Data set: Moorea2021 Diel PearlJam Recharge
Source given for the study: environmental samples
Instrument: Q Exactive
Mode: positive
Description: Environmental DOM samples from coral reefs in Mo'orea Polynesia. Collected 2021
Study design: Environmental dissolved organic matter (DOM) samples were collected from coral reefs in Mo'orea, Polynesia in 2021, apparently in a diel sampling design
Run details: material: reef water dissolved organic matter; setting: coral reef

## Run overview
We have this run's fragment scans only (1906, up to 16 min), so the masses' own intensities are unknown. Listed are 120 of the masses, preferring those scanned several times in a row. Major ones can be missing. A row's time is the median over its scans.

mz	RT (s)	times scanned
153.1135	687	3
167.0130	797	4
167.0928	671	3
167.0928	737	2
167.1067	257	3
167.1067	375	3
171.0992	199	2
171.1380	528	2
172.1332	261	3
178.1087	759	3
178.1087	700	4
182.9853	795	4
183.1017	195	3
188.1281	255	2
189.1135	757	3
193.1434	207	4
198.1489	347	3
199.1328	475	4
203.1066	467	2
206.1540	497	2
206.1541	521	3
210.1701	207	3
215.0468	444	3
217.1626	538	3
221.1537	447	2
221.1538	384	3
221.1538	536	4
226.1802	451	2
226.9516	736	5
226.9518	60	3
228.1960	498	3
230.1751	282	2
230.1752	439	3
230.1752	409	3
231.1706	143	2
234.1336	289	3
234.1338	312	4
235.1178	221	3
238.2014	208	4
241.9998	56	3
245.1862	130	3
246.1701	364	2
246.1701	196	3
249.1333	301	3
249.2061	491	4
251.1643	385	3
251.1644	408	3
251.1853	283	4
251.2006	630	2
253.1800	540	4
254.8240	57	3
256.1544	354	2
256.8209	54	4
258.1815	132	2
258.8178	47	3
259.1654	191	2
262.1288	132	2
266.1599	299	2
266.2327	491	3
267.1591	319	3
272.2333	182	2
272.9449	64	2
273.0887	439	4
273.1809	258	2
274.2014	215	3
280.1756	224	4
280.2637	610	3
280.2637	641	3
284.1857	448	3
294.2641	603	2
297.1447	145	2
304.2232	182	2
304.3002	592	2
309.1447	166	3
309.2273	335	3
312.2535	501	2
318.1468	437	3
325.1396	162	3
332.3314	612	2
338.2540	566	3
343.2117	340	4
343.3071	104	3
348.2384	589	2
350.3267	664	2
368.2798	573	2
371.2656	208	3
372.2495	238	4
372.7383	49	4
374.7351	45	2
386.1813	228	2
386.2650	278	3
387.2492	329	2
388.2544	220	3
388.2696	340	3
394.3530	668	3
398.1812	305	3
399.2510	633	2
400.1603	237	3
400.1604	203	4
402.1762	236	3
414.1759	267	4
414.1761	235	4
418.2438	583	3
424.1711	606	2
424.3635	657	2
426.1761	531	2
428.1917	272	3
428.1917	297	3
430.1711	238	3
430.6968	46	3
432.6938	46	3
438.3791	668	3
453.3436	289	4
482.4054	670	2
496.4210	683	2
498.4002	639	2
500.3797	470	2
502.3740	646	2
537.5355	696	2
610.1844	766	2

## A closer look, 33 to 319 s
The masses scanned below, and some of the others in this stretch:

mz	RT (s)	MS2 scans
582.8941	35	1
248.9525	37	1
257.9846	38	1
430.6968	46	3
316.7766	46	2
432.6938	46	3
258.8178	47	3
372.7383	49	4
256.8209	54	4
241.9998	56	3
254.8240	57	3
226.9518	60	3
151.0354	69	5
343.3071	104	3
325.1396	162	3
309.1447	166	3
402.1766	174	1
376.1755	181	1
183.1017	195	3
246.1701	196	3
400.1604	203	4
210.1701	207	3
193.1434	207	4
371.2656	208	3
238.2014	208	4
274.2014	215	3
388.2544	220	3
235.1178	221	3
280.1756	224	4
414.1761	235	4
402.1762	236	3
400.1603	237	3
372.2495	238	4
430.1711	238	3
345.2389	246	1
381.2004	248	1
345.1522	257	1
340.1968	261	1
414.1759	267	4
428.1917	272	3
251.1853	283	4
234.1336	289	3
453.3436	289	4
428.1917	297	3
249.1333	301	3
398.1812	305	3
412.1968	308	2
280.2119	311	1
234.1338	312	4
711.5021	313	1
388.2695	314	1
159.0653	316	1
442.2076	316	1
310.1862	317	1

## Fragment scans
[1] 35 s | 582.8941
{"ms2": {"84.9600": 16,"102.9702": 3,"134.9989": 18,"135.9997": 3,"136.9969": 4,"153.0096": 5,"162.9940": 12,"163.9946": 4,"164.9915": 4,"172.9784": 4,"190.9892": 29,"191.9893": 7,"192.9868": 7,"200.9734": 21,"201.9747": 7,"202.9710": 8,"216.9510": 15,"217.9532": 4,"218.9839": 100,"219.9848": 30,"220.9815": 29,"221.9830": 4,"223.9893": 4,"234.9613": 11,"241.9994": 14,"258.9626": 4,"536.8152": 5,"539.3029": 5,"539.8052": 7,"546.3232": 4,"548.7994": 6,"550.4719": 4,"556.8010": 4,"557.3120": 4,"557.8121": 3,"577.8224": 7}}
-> Reads as inorganic or metal-containing ion. Estimated probability 0.80.

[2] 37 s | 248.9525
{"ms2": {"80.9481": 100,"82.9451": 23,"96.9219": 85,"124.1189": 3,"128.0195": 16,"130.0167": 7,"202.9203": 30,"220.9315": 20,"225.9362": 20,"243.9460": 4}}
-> Reads as inorganic or metal-containing ion. Estimated probability 0.80.

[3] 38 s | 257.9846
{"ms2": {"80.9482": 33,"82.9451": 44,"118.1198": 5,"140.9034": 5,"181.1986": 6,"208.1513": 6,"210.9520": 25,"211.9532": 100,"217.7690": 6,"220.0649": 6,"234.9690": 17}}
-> Reads as inorganic or metal-containing ion. Estimated probability 0.80.

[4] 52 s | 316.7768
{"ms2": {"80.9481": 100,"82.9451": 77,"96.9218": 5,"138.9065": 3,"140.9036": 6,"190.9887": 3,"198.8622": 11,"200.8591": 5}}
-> Reads as inorganic or metal-containing ion. Estimated probability 0.80.

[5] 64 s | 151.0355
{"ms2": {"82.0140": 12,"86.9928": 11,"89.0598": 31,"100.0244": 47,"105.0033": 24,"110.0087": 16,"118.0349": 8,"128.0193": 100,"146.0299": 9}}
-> Likely magnesium adduct ion: MgC5H7N2O2+. A better scan would help confirm this. Estimated probability 0.77.

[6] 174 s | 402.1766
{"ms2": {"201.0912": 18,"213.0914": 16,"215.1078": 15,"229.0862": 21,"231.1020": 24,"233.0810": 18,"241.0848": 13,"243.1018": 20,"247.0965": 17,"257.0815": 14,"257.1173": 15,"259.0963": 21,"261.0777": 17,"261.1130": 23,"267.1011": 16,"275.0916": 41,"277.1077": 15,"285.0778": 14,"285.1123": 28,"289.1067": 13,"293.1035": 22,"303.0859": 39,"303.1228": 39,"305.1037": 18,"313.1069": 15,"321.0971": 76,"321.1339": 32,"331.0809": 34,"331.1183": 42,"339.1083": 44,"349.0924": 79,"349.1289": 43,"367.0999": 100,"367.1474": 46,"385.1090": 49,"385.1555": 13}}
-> Likely formula C18H24O9 ([M+NH4]+, ion C18H28NO9+). Estimated probability 0.97.
Peaks:
- 349.1289 C18H21O7+
- 339.1083 C16H19O8+
- 331.1183 C18H19O6+
- 321.1339 C17H21O6+
- 321.0971 C16H17O7+
- 313.1069 C18H17O5+
- 303.1228 C17H19O5+
- 303.0859 C16H15O6+
- 289.1067 C16H17O5+
- 285.1123 C17H17O4+
- 277.1077 C15H17O5+
- 275.0916 C15H15O5+
- 267.1011 C17H15O3+
- 261.1130 C15H17O4+
- 259.0963 C15H15O4+
- 257.1173 C16H17O3+
- 257.0815 C15H13O4+
- 243.1018 C15H15O3+
- 215.1078 C14H15O2+
- 213.0914 C14H13O2+
- 201.0912 C13H13O2+

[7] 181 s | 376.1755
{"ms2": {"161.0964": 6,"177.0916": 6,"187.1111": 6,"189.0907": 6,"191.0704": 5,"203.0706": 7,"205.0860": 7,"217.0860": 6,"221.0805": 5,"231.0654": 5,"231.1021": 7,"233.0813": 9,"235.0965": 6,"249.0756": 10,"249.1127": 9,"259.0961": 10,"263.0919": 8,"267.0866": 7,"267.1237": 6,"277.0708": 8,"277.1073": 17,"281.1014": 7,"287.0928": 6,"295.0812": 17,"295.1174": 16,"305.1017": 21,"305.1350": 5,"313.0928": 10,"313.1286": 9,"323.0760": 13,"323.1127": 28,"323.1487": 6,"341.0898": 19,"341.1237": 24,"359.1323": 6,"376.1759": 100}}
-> No confident match or formula.

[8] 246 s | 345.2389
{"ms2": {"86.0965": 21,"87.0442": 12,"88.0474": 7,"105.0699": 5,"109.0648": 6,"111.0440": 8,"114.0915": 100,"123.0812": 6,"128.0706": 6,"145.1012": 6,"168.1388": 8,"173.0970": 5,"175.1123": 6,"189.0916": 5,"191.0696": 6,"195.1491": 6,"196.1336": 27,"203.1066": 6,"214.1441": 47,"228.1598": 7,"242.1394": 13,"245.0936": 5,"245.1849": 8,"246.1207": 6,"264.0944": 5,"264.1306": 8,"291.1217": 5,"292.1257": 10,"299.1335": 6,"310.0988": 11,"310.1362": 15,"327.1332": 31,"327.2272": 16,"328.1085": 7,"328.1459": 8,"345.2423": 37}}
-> Likely formula C17H32N2O5 ([M+H]+, ion C17H33N2O5+). Estimated probability 0.87.
Peaks:
- 345.2423 precursor
- 327.2272 C17H31N2O4+
- 242.1394 C12H20NO4+
- 228.1598 C12H22NO3+
- 214.1441 C11H20NO3+
- 196.1336 C11H18NO2+
- 195.1491 C11H19N2O+
- 189.0916 C12H13O2+
- 175.1123 C12H15O+
- 173.0970 C12H13O+
- 168.1388 C10H18NO+
- 145.1012 C11H13+
- 128.0706 C6H10NO2+
- 123.0812 C8H11O+
- 114.0915 C6H12NO+
- 111.0440 C6H7O2+
- 109.0648 C7H9O+
- 105.0699 C8H9+
- 87.0442 C4H7O2+
- 86.0965 C5H12N+

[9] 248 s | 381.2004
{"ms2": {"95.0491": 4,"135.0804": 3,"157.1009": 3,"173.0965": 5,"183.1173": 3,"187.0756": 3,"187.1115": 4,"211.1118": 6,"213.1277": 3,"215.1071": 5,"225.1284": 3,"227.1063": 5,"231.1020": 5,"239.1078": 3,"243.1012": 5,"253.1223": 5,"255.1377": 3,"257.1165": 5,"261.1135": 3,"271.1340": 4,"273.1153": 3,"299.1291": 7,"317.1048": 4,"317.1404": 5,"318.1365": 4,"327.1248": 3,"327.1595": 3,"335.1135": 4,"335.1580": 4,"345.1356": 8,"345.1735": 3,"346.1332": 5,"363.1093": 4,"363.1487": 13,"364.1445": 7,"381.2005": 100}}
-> Ion formula C17H30N2NaO6+; adduct and structure open. This ion alone may not settle the call.

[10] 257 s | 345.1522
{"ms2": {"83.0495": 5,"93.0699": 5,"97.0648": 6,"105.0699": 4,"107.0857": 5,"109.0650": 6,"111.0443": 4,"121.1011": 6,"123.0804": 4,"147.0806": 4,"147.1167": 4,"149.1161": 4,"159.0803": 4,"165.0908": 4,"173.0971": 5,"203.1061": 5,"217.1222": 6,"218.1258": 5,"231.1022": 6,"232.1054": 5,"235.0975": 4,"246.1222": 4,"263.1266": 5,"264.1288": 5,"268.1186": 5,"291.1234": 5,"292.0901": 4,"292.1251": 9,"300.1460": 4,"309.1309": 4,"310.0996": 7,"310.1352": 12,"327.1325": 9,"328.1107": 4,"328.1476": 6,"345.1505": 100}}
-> Best ion formula, uncertain: C14H26NaO8+. This ion alone may not settle the call.

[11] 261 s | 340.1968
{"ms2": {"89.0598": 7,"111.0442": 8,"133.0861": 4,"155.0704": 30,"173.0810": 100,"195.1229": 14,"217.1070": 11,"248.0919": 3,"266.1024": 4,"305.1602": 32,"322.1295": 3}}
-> [M+NH4]+ of C14H26O8; a weak lead is O=C(O)CCCCC(=O)OCCOCCOCCOCCO or something close to it. Estimated probability 0.52.
Peaks:
- 305.1602 C14H25O7+
- 195.1229 C8H19O5+
- 173.0810 C8H13O4+
- 155.0704 C8H11O3+
- 133.0861 C6H13O3+
- 111.0442 C6H7O2+
- 89.0598 C4H9O2+
Ranked candidates for C14H26O8 [M+NH4]+:
- O=C(O)CCCCC(=O)OCCOCCOCCOCCO 0.27
- bis[2-(2-hydroxyethoxy)ethyl] hexanedioate, O=C(CCCCC(=O)OCCOCCO)OCCOCCO 0.06
- not listed 0.67

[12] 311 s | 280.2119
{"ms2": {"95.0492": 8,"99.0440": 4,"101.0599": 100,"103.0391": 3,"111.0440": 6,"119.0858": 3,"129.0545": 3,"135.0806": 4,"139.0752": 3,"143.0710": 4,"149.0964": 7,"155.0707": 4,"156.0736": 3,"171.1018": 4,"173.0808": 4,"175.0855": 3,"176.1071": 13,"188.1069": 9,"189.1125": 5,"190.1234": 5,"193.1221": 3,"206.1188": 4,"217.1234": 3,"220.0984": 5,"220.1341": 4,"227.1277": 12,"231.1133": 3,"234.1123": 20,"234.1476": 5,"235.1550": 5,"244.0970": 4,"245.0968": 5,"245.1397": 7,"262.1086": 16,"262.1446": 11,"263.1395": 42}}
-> Likely formula C13H26O5 ([M+NH4]+, ion C13H30NO5+).

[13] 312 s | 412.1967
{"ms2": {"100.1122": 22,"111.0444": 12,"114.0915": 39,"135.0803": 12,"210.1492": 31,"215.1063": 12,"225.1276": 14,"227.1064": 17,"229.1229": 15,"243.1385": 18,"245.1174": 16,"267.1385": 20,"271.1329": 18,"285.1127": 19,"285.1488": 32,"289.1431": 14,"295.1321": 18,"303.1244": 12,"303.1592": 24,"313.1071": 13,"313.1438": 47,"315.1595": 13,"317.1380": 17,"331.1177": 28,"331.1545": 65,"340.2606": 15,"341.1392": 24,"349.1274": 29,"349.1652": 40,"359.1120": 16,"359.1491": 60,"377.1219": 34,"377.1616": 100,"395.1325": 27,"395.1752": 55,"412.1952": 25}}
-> Ion formula C20H30NO8+; adduct and structure open. Estimated probability 1.00.
Peaks:
- 412.1952 precursor
- 359.1491 C20H23O6+
- 349.1652 C19H25O6+
- 349.1274 C18H21O7+
- 341.1392 C20H21O5+
- 331.1545 C19H23O5+
- 331.1177 C18H19O6+
- 317.1380 C18H21O5+
- 315.1595 C19H23O4+
- 313.1438 C19H21O4+
- 313.1071 C18H17O5+
- 303.1592 C18H23O4+
- 289.1431 C17H21O4+
- 285.1488 C18H21O3+
- 285.1127 C17H17O4+
- 271.1329 C17H19O3+
- 267.1385 C18H19O2+
- 245.1174 C15H17O3+
- 243.1385 C16H19O2+
- 229.1229 C15H17O2+
- 225.1276 C16H17O+
- 215.1063 C14H15O2+
- 210.1492 C12H20NO2+
- 135.0803 C9H11O+
- 111.0444 C6H7O2+

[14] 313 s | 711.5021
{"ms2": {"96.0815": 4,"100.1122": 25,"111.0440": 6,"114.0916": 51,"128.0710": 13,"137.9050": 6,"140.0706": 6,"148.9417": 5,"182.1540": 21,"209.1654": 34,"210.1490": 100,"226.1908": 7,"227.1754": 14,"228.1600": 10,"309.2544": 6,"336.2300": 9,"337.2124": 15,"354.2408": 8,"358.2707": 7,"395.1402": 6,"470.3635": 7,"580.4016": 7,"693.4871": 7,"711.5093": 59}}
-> Small ions: 140.0706 C7H10NO2+, 128.0710 C6H10NO2+, 114.0916 C6H12NO+, 111.0440 C6H7O2+, 100.1122 C6H14N+.

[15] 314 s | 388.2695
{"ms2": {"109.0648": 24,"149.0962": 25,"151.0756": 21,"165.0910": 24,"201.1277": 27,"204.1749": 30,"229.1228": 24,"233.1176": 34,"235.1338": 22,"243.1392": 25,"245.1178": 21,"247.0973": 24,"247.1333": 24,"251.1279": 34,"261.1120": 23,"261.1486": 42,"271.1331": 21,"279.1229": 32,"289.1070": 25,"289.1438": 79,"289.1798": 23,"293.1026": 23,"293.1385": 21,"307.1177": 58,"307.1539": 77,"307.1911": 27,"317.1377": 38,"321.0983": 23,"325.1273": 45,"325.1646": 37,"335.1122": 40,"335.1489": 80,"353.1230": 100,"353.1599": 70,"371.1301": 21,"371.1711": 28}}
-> Best ion formula, uncertain: C20H38NO6+. A better scan would help confirm this. Some main peaks are unassigned, so the spectrum may be mixed.

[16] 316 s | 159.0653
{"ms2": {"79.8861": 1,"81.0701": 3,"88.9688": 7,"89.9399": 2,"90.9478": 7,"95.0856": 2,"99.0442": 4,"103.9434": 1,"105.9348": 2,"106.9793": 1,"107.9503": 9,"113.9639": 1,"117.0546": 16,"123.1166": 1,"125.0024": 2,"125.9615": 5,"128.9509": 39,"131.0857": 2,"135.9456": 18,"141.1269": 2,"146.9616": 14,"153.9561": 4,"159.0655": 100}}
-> Reads as inorganic or metal-containing ion. Estimated probability 0.80.

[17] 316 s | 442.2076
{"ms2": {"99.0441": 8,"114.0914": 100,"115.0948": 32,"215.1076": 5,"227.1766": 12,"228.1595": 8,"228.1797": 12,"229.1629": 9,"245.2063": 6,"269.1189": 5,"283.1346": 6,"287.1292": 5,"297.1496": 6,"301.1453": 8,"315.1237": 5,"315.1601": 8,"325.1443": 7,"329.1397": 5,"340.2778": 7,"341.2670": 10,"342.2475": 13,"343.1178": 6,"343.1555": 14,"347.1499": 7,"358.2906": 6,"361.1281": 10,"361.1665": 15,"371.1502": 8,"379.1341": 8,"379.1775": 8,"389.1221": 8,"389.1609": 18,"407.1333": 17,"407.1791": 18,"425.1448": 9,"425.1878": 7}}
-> Ion formula C21H32NO9+; adduct and structure open. A better scan would help confirm this.

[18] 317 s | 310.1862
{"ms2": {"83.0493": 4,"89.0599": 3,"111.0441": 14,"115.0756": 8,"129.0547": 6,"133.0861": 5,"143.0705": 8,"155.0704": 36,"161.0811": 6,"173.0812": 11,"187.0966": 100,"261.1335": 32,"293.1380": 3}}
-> Likely formula C13H24O7 ([M+NH4]+, ion C13H28NO7+). Some main peaks are unassigned, so the spectrum may be mixed.

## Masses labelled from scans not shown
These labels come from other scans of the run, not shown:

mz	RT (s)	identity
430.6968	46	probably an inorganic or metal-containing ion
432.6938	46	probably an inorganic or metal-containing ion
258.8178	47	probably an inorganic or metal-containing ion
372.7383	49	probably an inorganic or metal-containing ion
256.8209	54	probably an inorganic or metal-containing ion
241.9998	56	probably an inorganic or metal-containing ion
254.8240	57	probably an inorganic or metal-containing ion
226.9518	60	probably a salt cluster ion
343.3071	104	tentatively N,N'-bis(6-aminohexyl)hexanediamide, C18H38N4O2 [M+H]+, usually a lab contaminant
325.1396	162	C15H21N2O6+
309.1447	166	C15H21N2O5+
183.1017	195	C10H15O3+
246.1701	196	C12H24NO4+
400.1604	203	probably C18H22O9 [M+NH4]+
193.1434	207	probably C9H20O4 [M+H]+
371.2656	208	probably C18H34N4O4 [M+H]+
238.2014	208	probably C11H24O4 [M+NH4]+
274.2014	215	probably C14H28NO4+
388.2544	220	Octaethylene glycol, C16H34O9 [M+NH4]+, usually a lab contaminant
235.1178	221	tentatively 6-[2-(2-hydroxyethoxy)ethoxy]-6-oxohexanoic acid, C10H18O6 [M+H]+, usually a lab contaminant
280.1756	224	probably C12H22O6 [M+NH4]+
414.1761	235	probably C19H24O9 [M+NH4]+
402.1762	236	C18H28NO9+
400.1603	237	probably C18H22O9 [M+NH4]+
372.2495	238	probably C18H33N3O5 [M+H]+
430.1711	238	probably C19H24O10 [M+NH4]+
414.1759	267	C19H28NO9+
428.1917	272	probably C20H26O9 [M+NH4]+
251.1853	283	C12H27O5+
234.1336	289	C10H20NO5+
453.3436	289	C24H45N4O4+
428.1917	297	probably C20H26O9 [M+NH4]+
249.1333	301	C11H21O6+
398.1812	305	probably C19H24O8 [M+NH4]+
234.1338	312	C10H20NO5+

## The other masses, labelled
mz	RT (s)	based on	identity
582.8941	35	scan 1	probably an inorganic or metal-containing ion
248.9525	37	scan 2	probably an inorganic or metal-containing ion
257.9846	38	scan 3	probably an inorganic or metal-containing ion
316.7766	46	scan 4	probably an inorganic or metal-containing ion
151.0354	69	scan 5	probably a magnesium adduct ion
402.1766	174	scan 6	probably C18H24O9 [M+NH4]+
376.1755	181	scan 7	unassigned
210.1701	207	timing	probably [M+NH4]+ of the molecule that gives 193.1434 (C9H20O4)
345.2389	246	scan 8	probably C17H32N2O5 [M+H]+
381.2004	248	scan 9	probably C17H30N2NaO6+
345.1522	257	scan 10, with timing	probably [M+Na]+ of the molecule that gives 340.1968 (tentatively O=C(O)CCCCC(=O)OCCOCCOCCOCCO or an isomer), usually a lab contaminant
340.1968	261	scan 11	tentatively O=C(O)CCCCC(=O)OCCOCCOCCOCCO or an isomer, C14H26O8 [M+NH4]+, usually a lab contaminant
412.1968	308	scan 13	C20H30NO8+
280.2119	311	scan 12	probably C13H26O5 [M+NH4]+
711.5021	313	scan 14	unassigned
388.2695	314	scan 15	tentatively C20H38NO6+ (the spectrum may be mixed)
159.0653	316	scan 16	probably an inorganic or metal-containing ion
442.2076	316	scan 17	probably C21H32NO9+
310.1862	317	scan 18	probably C13H24O7 [M+NH4]+ (the spectrum may be mixed)

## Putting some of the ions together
- At 207 s, 2 masses probably come from one molecule, C9H20O4: 193.1434 [M+H]+ and 210.1701 [M+NH4]+.
- At 261 s, 2 masses probably come from one molecule, tentatively O=C(O)CCCCC(=O)OCCOCCOCCOCCO or an isomer (C14H26O8), usually a lab contaminant: 340.1968 [M+NH4]+ and 345.1522 [M+Na]+.